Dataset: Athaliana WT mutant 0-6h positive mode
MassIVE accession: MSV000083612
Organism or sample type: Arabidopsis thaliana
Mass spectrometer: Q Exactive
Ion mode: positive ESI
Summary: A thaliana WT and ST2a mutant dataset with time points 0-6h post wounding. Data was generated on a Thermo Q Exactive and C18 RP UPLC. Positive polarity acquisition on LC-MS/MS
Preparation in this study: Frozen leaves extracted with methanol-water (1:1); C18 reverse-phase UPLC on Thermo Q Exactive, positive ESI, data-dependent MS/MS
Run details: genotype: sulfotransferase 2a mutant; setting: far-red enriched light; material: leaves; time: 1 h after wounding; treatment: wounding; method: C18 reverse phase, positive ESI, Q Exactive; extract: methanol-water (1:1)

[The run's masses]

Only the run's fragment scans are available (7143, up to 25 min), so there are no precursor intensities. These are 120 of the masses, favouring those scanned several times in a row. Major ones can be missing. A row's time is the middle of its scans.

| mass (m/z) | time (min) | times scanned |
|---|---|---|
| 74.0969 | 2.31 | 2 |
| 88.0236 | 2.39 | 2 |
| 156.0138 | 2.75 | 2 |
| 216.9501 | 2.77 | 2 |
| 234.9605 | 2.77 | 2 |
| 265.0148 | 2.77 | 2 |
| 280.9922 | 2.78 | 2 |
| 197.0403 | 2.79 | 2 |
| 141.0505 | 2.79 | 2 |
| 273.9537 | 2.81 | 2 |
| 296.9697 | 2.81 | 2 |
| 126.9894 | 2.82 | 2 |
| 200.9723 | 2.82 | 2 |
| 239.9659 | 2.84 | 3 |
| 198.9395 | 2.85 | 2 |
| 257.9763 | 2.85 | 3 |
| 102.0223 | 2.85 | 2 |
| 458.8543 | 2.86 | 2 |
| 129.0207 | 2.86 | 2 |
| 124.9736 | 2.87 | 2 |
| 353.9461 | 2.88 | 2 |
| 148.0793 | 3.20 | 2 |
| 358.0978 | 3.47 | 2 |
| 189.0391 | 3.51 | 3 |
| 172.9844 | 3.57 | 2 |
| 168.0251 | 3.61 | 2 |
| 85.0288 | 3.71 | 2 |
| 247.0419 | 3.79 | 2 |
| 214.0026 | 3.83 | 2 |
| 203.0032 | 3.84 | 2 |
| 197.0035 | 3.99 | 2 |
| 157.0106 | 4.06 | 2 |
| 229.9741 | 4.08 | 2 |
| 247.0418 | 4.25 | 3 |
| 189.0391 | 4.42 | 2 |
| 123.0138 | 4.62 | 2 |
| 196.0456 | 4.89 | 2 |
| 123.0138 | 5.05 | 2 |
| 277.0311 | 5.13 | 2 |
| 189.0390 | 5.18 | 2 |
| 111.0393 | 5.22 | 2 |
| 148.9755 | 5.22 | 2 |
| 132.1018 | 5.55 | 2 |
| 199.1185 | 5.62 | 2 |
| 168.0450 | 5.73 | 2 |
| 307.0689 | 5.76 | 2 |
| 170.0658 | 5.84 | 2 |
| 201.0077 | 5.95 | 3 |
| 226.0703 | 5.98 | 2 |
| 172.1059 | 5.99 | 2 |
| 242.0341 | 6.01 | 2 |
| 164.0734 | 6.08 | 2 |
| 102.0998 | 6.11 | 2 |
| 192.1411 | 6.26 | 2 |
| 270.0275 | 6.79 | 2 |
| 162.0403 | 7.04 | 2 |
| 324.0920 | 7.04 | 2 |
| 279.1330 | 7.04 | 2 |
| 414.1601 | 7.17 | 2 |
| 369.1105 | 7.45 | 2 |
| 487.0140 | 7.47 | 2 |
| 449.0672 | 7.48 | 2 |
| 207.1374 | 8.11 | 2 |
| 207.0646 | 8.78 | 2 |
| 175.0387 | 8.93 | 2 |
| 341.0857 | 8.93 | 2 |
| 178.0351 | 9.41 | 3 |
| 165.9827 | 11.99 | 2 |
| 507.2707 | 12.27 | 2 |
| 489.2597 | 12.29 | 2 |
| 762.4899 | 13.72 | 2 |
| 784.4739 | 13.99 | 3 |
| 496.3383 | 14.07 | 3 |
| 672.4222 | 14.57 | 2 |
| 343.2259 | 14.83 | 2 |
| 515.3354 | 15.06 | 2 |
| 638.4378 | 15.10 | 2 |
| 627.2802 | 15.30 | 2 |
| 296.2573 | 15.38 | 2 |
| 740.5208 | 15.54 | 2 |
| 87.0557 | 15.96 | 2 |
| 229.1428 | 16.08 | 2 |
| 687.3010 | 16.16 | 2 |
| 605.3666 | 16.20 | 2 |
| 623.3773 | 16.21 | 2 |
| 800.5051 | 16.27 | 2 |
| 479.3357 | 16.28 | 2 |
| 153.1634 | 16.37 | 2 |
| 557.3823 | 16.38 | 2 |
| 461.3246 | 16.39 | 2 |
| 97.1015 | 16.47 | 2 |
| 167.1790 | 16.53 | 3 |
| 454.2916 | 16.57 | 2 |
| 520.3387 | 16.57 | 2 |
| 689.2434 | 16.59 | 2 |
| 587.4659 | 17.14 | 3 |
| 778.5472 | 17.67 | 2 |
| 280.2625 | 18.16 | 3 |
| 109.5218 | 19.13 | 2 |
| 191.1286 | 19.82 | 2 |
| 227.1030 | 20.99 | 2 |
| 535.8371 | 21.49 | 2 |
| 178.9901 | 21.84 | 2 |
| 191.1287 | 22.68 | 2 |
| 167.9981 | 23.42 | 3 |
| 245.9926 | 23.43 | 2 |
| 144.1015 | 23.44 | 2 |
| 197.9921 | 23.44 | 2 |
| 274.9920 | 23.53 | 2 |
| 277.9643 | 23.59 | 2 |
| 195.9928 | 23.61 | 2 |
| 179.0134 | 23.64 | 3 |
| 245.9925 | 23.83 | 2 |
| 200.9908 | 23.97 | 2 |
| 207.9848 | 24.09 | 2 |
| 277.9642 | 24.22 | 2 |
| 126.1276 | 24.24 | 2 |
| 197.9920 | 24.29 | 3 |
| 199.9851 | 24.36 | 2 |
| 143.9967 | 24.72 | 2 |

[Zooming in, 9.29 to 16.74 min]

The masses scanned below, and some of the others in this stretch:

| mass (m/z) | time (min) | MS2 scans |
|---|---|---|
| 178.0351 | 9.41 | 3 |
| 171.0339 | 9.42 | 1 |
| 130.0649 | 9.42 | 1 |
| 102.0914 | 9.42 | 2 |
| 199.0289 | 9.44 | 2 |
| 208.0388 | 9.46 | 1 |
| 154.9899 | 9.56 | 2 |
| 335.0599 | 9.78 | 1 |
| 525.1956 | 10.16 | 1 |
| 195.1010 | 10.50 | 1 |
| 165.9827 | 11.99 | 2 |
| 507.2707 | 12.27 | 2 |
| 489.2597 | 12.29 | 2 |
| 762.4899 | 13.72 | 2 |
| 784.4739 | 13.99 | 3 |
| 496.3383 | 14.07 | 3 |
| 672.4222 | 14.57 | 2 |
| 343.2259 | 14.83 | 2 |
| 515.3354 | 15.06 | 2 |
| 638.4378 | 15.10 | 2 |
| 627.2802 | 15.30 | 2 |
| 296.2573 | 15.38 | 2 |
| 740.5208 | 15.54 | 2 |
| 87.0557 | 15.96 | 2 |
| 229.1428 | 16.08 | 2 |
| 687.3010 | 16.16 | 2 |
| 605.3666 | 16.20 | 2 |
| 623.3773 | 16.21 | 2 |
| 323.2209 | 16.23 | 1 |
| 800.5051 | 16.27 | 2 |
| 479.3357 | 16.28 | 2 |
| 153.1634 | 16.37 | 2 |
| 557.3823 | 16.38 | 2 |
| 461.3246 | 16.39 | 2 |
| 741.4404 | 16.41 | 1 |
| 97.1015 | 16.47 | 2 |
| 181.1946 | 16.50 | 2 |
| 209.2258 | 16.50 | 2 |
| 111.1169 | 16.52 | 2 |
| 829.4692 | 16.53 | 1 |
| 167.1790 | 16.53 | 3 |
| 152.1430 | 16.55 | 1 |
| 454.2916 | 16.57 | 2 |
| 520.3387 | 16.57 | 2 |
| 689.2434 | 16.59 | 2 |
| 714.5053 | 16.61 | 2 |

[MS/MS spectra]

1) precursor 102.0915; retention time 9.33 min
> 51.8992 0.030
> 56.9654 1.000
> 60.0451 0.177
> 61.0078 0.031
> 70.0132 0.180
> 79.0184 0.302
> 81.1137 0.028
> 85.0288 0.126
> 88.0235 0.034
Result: Best ion formula, uncertain: C5H12NO+. The call may need more than this one scan. Much of the strong signal is not assigned to this ion.

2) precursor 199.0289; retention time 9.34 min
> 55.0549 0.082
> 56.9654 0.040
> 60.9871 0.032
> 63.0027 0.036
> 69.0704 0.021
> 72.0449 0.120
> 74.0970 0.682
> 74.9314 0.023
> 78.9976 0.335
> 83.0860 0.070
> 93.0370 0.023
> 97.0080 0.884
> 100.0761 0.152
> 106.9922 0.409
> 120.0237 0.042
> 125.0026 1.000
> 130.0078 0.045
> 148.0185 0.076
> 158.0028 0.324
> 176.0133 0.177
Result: Low-mass fragments fit 72.0449 C3H6NO+, 55.0549 C4H7+.

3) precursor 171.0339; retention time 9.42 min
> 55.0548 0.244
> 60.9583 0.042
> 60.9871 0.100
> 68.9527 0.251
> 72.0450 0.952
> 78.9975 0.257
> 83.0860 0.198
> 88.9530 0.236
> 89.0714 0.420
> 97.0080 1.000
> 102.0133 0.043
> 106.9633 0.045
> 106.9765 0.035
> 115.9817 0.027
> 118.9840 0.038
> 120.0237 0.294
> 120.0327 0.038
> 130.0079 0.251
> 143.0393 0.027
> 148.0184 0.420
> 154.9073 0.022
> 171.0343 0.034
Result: Low-mass fragments fit 55.0548 C4H7+.

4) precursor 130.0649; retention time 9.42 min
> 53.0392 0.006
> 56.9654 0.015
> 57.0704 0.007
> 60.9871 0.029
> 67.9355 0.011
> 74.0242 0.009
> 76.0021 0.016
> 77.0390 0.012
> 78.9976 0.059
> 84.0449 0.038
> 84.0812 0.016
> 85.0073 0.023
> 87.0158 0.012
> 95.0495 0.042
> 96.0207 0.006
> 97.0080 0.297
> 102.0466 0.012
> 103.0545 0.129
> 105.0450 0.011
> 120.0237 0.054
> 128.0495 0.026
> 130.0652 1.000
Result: The ion is C9H8N+.

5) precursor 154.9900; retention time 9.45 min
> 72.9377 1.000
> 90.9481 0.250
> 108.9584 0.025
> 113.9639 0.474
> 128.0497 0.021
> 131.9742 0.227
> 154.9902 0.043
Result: Likely inorganic or metal-containing ion. Estimated probability 0.80.

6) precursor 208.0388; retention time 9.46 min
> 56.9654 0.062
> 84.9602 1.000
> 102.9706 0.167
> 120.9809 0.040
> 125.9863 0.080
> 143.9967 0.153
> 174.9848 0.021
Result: Likely inorganic or metal-containing ion. Estimated probability 0.80.

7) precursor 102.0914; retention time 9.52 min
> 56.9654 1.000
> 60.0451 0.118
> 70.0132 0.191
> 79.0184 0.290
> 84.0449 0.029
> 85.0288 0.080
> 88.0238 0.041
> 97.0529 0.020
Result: Best ion formula, uncertain: C5H12NO+. The call may need more than this one scan. Much of the strong signal is not assigned to this ion.

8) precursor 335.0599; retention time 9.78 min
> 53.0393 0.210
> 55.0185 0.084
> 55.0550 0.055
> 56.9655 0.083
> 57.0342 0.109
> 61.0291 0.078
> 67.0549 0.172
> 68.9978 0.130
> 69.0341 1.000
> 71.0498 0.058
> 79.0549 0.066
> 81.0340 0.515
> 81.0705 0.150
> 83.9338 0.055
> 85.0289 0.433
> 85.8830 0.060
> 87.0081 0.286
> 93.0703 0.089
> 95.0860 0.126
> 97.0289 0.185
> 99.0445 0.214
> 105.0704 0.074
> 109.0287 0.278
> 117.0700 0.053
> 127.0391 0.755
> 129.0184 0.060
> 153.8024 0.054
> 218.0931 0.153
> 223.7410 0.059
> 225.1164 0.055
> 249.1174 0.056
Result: Best ion formula, uncertain: C12H15O11+. Estimated probability 0.75.
Peak formulas, by exact mass: 53.0393 = C4H5+; 55.0185 = C3H3O+; 55.0550 = C4H7+; 57.0342 = C3H5O+; 61.0291 = C2H5O2+; 67.0549 = C5H7+; 68.9978 = C3HO2+; 69.0341 = C4H5O+; 71.0498 = C4H7O+; 79.0549 = C6H7+; 81.0340 = C5H5O+; 81.0705 = C6H9+; 85.0289 = C4H5O2+; 87.0081 = C3H3O3+; 93.0703 = C7H9+; 95.0860 = C7H11+; 97.0289 = C5H5O2+; 99.0445 = C5H7O2+; 105.0704 = C8H9+; 109.0287 = C6H5O2+; 117.0700 = C9H9+; 127.0391 = C6H7O3+; 129.0184 = C5H5O4+

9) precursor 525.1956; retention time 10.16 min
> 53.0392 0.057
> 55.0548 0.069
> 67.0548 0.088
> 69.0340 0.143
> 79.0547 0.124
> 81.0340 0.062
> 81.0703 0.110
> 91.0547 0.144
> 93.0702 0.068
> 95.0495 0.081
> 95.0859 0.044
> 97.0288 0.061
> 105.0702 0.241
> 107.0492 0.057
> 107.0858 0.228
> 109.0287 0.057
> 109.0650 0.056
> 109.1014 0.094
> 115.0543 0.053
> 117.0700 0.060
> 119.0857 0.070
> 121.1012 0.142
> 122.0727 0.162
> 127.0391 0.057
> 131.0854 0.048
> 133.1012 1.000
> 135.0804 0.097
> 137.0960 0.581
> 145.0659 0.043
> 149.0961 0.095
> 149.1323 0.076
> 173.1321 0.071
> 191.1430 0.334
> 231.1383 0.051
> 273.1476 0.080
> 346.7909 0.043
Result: Best ion formula, uncertain: C25H33O12+. Estimated probability 0.85.
Peak formulas, by exact mass: 53.0392 = C4H5+; 55.0548 = C4H7+; 67.0548 = C5H7+; 69.0340 = C4H5O+; 79.0547 = C6H7+; 81.0340 = C5H5O+; 81.0703 = C6H9+; 91.0547 = C7H7+; 93.0702 = C7H9+; 95.0495 = C6H7O+; 95.0859 = C7H11+; 97.0288 = C5H5O2+; 105.0702 = C8H9+; 107.0492 = C7H7O+; 107.0858 = C8H11+; 109.0287 = C6H5O2+; 109.0650 = C7H9O+; 109.1014 = C8H13+; 115.0543 = C9H7+; 117.0700 = C9H9+; 119.0857 = C9H11+; 121.1012 = C9H13+; 122.0727 = C8H10O+•; 127.0391 = C6H7O3+; 131.0854 = C10H11+; 133.1012 = C10H13+; 135.0804 = C9H11O+; 137.0960 = C9H13O+; 145.0659 = C10H9O+; 149.0961 = C10H13O+; 149.1323 = C11H17+; 173.1321 = C13H17+; 191.1430 = C13H19O+; 231.1383 = C15H19O2+

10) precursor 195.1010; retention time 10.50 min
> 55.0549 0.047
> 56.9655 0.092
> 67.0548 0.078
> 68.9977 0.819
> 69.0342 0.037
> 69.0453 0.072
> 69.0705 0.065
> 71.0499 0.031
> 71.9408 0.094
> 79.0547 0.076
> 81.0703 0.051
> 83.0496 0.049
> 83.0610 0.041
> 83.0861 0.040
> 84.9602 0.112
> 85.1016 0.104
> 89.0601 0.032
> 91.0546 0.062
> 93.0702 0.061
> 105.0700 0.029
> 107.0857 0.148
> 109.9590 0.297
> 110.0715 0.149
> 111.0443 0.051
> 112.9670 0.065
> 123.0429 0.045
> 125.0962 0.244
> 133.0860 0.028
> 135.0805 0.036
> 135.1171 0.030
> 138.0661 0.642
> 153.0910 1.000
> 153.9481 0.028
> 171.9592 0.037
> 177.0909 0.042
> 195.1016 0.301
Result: The ion is C11H15O3+. Estimated probability 1.00.
Peak formulas, by exact mass: 55.0549 = C4H7+ loss of C7H8O3; 67.0548 = C5H7+ loss of C6H8O3; 68.9977 = C3HO2+ loss of C8H14O; 69.0705 = C5H9+ loss of C6H6O3; 79.0547 = C6H7+ loss of C5H8O3; 81.0703 = C6H9+ loss of C5H6O3; 83.0496 = C5H7O+ loss of C6H8O2; 83.0861 = C6H11+ loss of C5H4O3; 91.0546 = C7H7+ loss of C4H8O3; 93.0702 = C7H9+ loss of C4H6O3; 107.0857 = C8H11+ loss of C3H4O3; 111.0443 = C6H7O2+ loss of C5H8O; 125.0962 = C8H13O+ loss of C3H2O2; 153.0910 = C9H13O2+ loss of C2H2O; 177.0909 = C11H13O2+ loss of H2O; 195.1016 = C11H15O3+ precursor

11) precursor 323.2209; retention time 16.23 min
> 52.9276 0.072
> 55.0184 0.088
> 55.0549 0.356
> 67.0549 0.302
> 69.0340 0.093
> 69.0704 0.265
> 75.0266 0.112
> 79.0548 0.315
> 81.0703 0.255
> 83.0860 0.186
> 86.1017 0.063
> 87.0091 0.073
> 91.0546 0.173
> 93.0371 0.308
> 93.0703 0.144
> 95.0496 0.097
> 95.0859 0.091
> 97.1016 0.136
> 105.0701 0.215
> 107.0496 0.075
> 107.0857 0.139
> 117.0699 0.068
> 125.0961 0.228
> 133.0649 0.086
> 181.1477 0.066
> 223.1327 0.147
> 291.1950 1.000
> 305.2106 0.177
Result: The ion is C19H31O4+. Estimated probability 0.99.
Structure candidates for C19H30O4 [M+H]+, most likely first: methyl 16-methoxy-9-oxoheptadeca-10,12,14-trienoate, COC(=O)CCCCCCCC(=O)C=CC=CC=CC(C)OC (0.06); something else (0.94)
Peak formulas, by exact mass: 55.0184 = C3H3O+; 55.0549 = C4H7+; 67.0549 = C5H7+; 69.0340 = C4H5O+; 69.0704 = C5H9+; 79.0548 = C6H7+; 81.0703 = C6H9+; 83.0860 = C6H11+; 91.0546 = C7H7+; 93.0703 = C7H9+; 95.0496 = C6H7O+; 95.0859 = C7H11+; 97.1016 = C7H13+; 105.0701 = C8H9+; 107.0496 = C7H7O+; 107.0857 = C8H11+; 117.0699 = C9H9+; 125.0961 = C8H13O+ loss of C11H18O3; 133.0649 = C9H9O+ loss of C10H22O3; 223.1327 = C13H19O3+ loss of C6H12O

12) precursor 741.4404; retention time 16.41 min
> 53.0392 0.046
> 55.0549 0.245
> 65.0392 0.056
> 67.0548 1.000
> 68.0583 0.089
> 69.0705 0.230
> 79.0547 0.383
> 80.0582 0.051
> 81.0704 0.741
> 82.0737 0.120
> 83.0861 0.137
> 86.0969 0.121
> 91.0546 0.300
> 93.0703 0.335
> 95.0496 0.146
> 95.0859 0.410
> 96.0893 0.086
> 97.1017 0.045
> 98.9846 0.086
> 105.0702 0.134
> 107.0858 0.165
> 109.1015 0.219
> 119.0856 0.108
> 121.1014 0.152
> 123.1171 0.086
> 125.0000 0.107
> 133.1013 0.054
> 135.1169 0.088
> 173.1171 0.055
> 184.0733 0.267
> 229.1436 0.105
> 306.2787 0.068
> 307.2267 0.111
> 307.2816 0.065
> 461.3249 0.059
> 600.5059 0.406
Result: Low-mass fragments fit 135.1169 C10H15+, 133.1013 C10H13+, 123.1171 C9H15+, 121.1014 C9H13+, 119.0856 C9H11+, 109.1015 C8H13+, 107.0858 C8H11+, 105.0702 C8H9+, 95.0859 C7H11+, 95.0496 C6H7O+, 93.0703 C7H9+, 91.0546 C7H7+, 86.0969 C5H12N+, 83.0861 C6H11+, 81.0704 C6H9+, 79.0547 C6H7+, 69.0705 C5H9+, 67.0548 C5H7+, 65.0392 C5H5+, 55.0549 C4H7+.

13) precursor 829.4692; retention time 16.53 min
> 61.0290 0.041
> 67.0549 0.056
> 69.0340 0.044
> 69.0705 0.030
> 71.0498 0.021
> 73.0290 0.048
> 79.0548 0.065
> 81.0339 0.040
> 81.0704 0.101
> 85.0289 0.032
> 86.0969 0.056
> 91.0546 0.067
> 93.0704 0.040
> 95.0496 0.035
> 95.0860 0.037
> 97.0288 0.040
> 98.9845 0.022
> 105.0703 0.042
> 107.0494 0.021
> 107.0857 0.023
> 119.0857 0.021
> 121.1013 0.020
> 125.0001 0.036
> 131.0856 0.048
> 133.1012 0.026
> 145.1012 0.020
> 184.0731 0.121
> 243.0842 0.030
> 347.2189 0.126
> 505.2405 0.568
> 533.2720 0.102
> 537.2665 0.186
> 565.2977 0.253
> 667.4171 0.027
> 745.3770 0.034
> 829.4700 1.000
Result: Ion C44H70NaO13+, likely [M+Na]+ of C44H70O13; structure open. Estimated probability 0.76.
Peak formulas, by exact mass: 61.0290 = C2H5O2+; 67.0549 = C5H7+; 69.0340 = C4H5O+; 69.0705 = C5H9+; 73.0290 = C3H5O2+; 79.0548 = C6H7+; 81.0339 = C5H5O+; 81.0704 = C6H9+; 85.0289 = C4H5O2+; 91.0546 = C7H7+; 93.0704 = C7H9+; 95.0496 = C6H7O+; 95.0860 = C7H11+; 97.0288 = C5H5O2+; 105.0703 = C8H9+; 107.0857 = C8H11+; 131.0856 = C10H11+; 133.1012 = C10H13+; 243.0842 = C9H16NaO6+; 347.2189 = C19H32NaO4+; 505.2405 = C25H38NaO9+; 533.2720 = C27H42NaO9+; 537.2665 = C26H42NaO10+; 565.2977 = C28H46NaO10+; 745.3770 = C38H58NaO13+ loss of C6H12; 829.4700 = C44H70NaO13+ precursor

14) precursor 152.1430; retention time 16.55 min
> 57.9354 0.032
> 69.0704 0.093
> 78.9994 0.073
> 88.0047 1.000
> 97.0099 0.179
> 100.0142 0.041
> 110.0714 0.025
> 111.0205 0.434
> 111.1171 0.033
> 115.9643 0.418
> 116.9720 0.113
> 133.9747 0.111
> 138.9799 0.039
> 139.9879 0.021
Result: The ion is C10H18N+. Another ion of the same compound would help confirm this. Much of the strong signal is not assigned to this ion.

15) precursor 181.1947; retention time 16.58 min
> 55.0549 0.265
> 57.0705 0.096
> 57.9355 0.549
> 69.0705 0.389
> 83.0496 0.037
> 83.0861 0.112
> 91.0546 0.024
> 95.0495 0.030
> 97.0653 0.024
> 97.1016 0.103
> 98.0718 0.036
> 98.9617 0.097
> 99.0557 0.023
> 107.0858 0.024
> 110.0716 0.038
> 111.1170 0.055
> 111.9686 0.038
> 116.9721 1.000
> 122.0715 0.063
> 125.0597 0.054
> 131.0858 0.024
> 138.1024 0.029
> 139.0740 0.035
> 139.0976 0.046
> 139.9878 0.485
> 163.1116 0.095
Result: Low-mass fragments fit 111.1170 C8H15+, 97.1016 C7H13+, 83.0861 C6H11+, 69.0705 C5H9+, 57.0705 C4H9+, 55.0549 C4H7+.

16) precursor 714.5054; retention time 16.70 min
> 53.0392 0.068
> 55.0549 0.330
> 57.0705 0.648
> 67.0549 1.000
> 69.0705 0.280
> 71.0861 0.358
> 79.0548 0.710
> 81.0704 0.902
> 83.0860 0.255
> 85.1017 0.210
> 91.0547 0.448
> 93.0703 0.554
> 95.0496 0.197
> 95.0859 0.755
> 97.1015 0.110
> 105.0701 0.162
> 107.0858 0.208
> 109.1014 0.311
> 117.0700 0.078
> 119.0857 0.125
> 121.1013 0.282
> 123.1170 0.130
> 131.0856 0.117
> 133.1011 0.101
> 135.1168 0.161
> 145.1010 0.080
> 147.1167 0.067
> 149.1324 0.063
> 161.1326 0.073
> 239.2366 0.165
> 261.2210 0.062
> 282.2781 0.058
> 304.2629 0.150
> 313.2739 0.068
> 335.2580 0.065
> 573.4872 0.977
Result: Level 3: PE 34:3 | C39H72NO8P | [M+H]+. Sum composition; the individual chains are not resolved.
Peak formulas, by exact mass: 53.0392 = C4H5+; 55.0549 = C4H7+; 57.0705 = C4H9+; 67.0549 = C5H7+; 69.0705 = C5H9+; 71.0861 = C5H11+; 79.0548 = C6H7+; 81.0704 = C6H9+; 83.0860 = C6H11+; 85.1017 = C6H13+; 91.0547 = C7H7+; 93.0703 = C7H9+; 95.0496 = C6H7O+; 95.0859 = C7H11+; 97.1015 = C7H13+; 105.0701 = C8H9+; 107.0858 = C8H11+; 109.1014 = C8H13+; 117.0700 = C9H9+; 119.0857 = C9H11+; 121.1013 = C9H13+; 123.1170 = C9H15+; 131.0856 = C10H11+; 133.1011 = C10H13+; 135.1168 = C10H15+; 145.1010 = C11H13+; 147.1167 = C11H15+; 149.1324 = C11H17+; 161.1326 = C12H17+; 261.2210 = C18H29O+; 313.2739 = C19H37O3+; 335.2580 = C21H35O3+; 573.4872 = C37H65O4+ loss of C2H8NO4P

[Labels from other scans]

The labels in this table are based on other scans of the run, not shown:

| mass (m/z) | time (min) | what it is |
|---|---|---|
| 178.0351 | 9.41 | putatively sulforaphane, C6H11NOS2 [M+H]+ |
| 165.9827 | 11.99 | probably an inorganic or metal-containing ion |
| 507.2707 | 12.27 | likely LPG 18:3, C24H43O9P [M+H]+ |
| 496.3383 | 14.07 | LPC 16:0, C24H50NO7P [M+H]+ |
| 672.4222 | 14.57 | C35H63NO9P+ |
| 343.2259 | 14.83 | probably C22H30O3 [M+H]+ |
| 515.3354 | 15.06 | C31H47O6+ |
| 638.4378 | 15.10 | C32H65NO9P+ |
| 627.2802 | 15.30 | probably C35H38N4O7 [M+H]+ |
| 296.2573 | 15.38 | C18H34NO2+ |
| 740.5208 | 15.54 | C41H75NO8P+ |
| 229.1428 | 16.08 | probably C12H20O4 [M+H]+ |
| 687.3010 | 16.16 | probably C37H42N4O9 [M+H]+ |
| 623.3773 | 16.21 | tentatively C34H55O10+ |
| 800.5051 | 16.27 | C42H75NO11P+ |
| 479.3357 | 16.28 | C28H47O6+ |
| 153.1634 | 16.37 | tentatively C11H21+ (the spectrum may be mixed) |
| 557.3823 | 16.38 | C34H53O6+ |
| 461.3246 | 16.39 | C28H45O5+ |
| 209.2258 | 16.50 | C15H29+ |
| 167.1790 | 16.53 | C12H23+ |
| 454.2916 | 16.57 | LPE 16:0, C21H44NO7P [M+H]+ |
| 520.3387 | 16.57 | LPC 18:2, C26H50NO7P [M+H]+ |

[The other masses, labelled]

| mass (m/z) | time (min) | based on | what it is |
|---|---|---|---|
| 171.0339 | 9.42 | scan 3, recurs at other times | unknown (perhaps background, or a peak's tail) |
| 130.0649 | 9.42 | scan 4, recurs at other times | probably C9H8N+ (perhaps background, or a peak's tail) |
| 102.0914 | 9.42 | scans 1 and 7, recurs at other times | tentatively C5H12NO+ (the spectrum may be mixed) (perhaps background, or a peak's tail) |
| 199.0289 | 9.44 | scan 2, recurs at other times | unknown (perhaps background, or a peak's tail) |
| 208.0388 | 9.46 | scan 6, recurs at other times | probably an inorganic or metal-containing ion (perhaps background, or a peak's tail) |
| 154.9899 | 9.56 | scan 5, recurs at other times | probably an inorganic or metal-containing ion (perhaps background, or a peak's tail) |
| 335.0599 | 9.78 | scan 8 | tentatively C12H15O11+ |
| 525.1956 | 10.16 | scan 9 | tentatively C25H33O12+ |
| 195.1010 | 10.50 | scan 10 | C11H15O3+ |
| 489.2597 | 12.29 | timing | probably [M+H-H2O]+ of the molecule that gives 507.2707 (likely LPG 18:3) |
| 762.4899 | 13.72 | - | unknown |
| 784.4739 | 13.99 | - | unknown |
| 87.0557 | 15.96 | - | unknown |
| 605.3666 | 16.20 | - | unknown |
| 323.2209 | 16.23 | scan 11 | C19H31O4+ |
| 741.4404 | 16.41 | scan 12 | unknown |
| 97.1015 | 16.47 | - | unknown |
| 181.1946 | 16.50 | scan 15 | unknown |
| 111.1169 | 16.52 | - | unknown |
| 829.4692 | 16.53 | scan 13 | probably C44H70O13 [M+Na]+ |
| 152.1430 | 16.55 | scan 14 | probably C10H18N+ (the spectrum may be mixed) |
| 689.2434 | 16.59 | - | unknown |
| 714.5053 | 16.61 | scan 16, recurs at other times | PE 34:3, C39H72NO8P [M+H]+ (perhaps background, or a peak's tail) |

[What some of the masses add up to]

- At 12.27 min, 2 masses probably come from one molecule, likely LPG 18:3 (C24H43O9P): 507.2707 [M+H]+ and 489.2597 [M+H-H2O]+.